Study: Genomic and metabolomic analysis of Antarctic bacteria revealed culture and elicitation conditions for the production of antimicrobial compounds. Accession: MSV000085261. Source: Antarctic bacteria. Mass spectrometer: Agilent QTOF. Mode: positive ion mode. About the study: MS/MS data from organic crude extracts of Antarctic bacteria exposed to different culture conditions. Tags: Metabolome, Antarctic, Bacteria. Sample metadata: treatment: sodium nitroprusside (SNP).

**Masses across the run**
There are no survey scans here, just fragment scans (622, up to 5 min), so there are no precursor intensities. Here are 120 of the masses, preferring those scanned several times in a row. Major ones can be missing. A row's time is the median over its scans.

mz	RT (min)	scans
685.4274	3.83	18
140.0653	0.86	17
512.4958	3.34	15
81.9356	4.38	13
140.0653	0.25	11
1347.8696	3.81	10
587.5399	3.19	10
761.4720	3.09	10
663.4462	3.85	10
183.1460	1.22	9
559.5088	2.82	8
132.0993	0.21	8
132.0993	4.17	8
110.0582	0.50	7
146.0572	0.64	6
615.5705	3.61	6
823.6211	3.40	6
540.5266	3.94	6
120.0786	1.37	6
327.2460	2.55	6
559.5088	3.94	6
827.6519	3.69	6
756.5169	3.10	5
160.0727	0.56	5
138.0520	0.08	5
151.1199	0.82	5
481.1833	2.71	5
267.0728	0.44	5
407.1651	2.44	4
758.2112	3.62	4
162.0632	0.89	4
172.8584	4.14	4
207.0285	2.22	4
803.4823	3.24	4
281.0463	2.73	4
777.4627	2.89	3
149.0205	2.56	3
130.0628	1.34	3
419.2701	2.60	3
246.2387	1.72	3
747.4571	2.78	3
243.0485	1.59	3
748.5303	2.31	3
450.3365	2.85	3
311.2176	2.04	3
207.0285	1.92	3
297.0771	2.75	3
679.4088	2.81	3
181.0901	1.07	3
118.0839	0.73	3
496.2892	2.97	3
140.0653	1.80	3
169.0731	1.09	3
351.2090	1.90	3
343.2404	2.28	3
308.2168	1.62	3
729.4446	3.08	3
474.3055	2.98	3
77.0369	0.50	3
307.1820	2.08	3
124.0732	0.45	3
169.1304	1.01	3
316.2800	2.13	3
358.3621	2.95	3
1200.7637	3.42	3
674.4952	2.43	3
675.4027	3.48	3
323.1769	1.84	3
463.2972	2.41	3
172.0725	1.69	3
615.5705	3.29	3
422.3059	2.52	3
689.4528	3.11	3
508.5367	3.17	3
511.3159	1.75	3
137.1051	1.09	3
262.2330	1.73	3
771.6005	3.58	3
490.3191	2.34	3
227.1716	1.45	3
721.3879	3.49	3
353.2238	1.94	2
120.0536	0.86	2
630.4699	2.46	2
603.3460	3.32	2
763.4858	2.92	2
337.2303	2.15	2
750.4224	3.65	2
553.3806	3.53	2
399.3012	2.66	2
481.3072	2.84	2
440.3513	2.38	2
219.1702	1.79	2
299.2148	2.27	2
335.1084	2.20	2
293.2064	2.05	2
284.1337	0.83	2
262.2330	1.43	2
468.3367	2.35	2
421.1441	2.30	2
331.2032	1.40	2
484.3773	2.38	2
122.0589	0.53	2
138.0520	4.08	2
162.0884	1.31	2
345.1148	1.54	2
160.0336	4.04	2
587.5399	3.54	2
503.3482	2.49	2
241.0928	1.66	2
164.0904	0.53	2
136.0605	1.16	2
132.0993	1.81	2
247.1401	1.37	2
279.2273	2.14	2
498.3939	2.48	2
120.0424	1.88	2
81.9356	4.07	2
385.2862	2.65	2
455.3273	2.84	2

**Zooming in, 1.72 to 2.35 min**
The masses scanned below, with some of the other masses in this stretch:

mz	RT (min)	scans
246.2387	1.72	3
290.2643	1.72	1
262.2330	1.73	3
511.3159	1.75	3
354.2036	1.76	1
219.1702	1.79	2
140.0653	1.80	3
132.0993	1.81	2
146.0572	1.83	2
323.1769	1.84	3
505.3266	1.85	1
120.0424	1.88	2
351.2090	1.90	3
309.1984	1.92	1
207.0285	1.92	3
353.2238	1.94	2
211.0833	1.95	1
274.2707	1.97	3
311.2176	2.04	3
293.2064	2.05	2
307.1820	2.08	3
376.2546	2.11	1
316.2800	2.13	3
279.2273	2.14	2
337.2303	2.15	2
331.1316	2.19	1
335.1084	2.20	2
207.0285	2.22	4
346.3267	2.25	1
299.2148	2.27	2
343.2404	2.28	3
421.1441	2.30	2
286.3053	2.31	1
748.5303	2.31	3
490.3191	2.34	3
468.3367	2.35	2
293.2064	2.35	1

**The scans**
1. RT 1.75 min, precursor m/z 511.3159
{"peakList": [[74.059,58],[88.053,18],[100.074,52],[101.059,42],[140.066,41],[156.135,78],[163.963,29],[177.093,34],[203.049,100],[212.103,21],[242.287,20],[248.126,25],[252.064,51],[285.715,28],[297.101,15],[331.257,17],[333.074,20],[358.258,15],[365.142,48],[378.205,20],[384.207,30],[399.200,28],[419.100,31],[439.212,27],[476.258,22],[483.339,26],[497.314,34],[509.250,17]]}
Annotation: Mass differences fit C6H12O6 to 331.257. By mass alone: 74.059 C3H8NO+. Formula: undetermined. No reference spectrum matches.

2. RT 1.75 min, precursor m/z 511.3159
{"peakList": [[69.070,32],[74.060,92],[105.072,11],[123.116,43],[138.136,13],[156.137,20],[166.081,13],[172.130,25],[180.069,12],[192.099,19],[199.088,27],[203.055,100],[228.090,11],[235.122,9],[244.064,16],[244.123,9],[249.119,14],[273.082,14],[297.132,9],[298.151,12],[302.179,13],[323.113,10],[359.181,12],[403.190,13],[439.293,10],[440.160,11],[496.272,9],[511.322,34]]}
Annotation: By mass alone: 74.060 C3H8NO+, 69.070 C5H9+. Formula: undetermined. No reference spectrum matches.

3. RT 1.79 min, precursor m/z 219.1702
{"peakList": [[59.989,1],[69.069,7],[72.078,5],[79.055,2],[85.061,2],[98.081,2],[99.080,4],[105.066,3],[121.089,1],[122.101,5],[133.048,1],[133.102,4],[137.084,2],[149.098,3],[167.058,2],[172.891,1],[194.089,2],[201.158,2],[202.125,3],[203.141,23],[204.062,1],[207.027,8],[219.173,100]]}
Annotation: By mass alone: 69.069 C5H9+. Formula: undetermined. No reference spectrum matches.

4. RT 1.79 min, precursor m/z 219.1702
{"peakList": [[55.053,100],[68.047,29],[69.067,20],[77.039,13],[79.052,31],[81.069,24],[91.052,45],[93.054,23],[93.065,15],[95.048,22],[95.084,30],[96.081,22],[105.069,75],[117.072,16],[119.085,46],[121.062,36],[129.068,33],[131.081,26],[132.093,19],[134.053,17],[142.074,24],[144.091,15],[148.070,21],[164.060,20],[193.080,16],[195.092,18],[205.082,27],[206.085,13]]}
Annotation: By mass alone: 93.054 C3H9O3+, 55.053 C4H7+. Formula: undetermined. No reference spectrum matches.

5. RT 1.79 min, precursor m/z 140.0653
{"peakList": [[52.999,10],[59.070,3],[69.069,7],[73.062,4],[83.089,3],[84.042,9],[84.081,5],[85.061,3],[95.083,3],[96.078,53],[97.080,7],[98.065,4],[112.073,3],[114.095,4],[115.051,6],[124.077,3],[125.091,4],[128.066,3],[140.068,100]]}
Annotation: By mass alone: 69.069 C5H9+. Formula: undetermined. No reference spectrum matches.

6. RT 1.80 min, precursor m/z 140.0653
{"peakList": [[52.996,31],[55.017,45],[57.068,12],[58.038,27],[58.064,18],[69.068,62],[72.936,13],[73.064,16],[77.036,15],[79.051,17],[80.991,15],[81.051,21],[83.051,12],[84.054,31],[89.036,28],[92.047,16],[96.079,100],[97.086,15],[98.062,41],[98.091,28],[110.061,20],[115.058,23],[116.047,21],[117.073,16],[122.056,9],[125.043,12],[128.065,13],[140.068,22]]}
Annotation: Mass differences fit C3H9N to 80.991. By mass alone: 58.064 C3H8N+. Formula: undetermined. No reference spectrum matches.

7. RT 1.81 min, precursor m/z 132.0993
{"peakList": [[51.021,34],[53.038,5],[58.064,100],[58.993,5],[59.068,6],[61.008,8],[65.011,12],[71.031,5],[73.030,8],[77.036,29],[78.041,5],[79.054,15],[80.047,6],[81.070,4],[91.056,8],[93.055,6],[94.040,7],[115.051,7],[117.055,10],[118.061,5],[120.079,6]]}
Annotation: By mass alone: 58.064 C3H8N+. Formula: undetermined. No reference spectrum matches.

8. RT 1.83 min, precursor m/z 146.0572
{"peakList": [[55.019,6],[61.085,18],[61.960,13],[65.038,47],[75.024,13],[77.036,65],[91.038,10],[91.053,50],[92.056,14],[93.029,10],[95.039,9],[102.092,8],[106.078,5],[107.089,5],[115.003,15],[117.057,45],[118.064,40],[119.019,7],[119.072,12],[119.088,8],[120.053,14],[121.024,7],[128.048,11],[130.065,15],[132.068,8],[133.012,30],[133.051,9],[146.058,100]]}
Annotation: Mass differences fit H2O to 128.048. C7H9NNaO+; most likely C7H9NO as [M+Na]+. No structure assigned.

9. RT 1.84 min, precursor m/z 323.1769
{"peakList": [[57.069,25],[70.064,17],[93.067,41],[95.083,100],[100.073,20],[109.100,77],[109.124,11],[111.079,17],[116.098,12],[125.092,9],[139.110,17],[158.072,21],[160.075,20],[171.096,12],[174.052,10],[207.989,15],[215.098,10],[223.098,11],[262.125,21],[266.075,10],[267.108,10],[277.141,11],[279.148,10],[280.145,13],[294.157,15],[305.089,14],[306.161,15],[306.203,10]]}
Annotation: By mass alone: 70.064 C4H8N+, 57.069 C4H9+. Commonly read as 70.064 (proline immonium), though other structures fit. Formula: undetermined. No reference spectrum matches.

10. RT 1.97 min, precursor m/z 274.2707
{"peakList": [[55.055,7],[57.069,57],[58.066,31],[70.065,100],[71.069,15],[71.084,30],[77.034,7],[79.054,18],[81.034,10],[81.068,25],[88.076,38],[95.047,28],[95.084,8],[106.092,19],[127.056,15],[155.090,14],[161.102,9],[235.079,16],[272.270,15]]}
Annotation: Assigned product ions: 95.084 C7H11+, 81.068 C6H9+, 79.054 C6H7+, 71.084 C5H11+, 57.069 C4H9+, 55.055 C4H7+. Ion formula C16H36NO2+; adduct and structure open. (p = 0.98)

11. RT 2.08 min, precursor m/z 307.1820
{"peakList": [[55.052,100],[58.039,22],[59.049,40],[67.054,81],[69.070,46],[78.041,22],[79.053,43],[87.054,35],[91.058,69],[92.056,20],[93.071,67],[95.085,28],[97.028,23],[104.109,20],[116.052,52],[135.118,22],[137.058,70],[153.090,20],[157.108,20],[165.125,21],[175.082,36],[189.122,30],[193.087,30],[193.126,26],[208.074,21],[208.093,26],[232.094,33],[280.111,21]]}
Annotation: By mass alone: 93.071 C7H9+, 69.070 C5H9+, 67.054 C5H7+, 59.049 C3H7O+, 55.052 C4H7+. Formula: undetermined. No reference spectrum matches.

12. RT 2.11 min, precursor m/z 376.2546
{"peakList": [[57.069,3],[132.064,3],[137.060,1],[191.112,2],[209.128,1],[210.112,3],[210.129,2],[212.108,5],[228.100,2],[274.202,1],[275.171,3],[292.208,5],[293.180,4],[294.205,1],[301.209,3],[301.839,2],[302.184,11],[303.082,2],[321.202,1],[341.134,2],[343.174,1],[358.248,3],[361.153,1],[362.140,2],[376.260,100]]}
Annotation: Tentative composition C21H34N3O3+. A better scan would help confirm this.

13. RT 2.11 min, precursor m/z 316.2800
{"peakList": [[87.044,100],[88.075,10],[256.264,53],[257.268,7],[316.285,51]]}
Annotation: Fragment formulas: 256.264 C16H34NO+, 88.075 C4H10NO+, 87.044 C4H7O2+. Tentatively 2-[dodecyl(2-hydroxyethyl)amino]ethyl acetate, CCCCCCCCCCCCN(CCO)CCOC(C)=O or a related isomer (C18H37NO3, [M+H]+). (p = 0.58)

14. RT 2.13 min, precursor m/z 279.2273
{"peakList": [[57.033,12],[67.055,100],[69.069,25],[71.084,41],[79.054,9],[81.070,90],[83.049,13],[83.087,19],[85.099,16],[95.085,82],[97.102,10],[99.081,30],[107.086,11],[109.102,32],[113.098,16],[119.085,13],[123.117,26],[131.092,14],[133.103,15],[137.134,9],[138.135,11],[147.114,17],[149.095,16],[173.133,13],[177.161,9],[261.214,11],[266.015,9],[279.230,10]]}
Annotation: Assigned ions: 95.085 C7H11+, 81.070 C6H9+, 67.055 C5H7+. Tentative composition C18H31O2+. (p = 0.80)

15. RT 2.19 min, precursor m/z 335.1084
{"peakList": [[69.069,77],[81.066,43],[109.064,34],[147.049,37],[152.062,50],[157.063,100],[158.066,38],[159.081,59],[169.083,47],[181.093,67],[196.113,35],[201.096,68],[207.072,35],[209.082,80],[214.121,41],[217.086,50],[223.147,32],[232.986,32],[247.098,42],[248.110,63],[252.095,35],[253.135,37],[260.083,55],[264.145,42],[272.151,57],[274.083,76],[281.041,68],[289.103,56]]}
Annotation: Mass differences fit CH2O2 to 289.103. By mass alone: 69.069 C5H9+. Formula: undetermined. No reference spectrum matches.

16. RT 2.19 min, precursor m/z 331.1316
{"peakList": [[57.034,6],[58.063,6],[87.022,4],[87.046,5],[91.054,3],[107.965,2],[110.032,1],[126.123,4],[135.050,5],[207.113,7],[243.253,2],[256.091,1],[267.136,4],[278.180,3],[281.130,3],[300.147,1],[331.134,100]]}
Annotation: By mass alone: 91.054 C7H7+, 57.034 C3H5O+. Commonly read as 91.054 (benzyl or tropylium), though other structures fit. Formula: undetermined. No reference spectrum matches.

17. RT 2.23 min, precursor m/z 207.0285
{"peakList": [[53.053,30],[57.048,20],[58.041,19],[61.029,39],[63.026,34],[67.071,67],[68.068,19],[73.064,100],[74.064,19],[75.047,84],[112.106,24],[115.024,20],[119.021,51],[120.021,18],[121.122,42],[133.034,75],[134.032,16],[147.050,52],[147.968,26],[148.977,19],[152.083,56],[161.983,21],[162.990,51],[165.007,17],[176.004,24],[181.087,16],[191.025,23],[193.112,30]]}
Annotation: By mass alone: 61.029 C2H5O2+. Formula: undetermined. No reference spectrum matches.

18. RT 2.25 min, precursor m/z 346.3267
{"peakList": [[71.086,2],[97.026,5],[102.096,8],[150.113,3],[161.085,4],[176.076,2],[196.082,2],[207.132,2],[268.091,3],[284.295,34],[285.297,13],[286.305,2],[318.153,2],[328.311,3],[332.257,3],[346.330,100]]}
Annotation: Tentative composition C20H44NO3+. A better scan would help confirm this. (p = 0.90).
Chance of each structure:
2-[2-(2-hydroxyethoxy)ethyl-tetradecylamino]ethanol, CCCCCCCCCCCCCCN(CCO)CCOCCO as [M+H]+ (0.07)
15-hydroxyicosanoic acid, CCCCCC(O)CCCCCCCCCCCCCC(=O)O as [M+NH4]+ (0.03)
something else (0.90)

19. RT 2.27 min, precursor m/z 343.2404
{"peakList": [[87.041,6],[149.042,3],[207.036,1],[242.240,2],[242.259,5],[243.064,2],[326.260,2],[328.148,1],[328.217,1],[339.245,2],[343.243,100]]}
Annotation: Tentative composition C17H36NaO5+. Another ion of the same compound would help confirm this.

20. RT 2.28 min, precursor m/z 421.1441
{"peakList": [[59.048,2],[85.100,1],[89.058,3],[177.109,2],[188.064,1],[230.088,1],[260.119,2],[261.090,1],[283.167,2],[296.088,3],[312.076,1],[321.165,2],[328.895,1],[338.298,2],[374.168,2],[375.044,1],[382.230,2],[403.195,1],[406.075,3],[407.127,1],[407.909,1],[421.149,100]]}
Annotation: By mass alone: 89.058 C4H9O2+, 85.100 C6H13+, 59.048 C3H7O+. Commonly read as 89.058 (polyethylene glycol unit), though other structures fit. Formula: undetermined. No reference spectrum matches.

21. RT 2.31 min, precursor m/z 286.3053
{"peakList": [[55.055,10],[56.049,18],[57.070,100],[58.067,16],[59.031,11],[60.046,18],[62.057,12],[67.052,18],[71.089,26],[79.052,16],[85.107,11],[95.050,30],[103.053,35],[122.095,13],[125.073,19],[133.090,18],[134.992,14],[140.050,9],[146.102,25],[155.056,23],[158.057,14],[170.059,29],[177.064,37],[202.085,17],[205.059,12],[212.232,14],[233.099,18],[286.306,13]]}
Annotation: By mass alone: 60.046 C2H6NO+, 57.070 C4H9+, 56.049 C3H6N+, 55.055 C4H7+. Formula: undetermined. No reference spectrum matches.

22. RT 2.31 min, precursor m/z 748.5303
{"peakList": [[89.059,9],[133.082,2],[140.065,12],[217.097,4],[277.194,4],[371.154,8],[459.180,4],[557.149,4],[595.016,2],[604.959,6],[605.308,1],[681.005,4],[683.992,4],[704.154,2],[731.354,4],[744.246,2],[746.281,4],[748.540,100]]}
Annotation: Tentative composition C36H78NO14+. A better scan would help confirm this.

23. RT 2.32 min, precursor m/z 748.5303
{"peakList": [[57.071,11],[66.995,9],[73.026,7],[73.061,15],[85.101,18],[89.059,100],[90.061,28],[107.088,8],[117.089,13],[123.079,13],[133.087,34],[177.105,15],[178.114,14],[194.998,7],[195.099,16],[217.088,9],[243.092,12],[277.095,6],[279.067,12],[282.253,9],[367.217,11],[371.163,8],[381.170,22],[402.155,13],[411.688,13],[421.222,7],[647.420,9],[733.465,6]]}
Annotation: Tentatively CCCCCCCCCCOCCOCCOCCOCCOCCOCCOCCOCCOCCOCCOCCOCCOCCO or a related isomer (C36H74O14, [M+NH4]+). A better scan would help confirm this. (p = 0.58)

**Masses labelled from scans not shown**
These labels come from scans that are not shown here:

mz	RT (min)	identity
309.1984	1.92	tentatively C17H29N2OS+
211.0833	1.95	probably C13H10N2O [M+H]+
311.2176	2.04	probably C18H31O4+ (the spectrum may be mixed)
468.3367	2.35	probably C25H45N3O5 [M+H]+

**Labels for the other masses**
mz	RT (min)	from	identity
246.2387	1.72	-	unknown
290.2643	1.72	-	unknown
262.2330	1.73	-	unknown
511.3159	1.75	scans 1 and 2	unknown
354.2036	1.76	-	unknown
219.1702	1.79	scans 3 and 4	unknown
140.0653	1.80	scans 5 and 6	unknown
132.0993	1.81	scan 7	unknown
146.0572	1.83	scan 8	probably C7H9NO [M+Na]+
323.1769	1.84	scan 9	unknown
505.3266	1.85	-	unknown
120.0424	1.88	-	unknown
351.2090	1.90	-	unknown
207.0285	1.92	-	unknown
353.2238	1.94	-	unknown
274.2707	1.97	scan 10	C16H36NO2+
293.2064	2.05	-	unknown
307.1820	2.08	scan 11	unknown
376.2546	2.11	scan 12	tentatively C21H34N3O3+
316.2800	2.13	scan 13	tentatively 2-[dodecyl(2-hydroxyethyl)amino]ethyl acetate or an isomer, C18H37NO3 [M+H]+, usually a lab contaminant
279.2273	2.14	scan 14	tentatively C18H31O2+
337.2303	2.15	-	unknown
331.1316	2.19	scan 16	unknown
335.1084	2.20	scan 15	unknown
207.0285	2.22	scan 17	unknown
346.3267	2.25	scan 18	tentatively C20H44NO3+
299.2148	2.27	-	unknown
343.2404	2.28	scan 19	tentatively C17H36NaO5+
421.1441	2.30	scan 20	unknown
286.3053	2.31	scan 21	unknown
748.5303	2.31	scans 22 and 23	tentatively CCCCCCCCCCOCCOCCOCCOCCOCCOCCOCCOCCOCCOCCOCCOCCOCCO or an isomer, C36H74O14 [M+NH4]+, usually a lab contaminant
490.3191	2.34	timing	probably [M+Na]+ of the molecule that gives 468.3367 (C25H45N3O5)
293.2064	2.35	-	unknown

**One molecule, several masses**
- At 2.35 min, 2 masses probably come from one molecule, C25H45N3O5: 468.3367 [M+H]+ and 490.3191 [M+Na]+.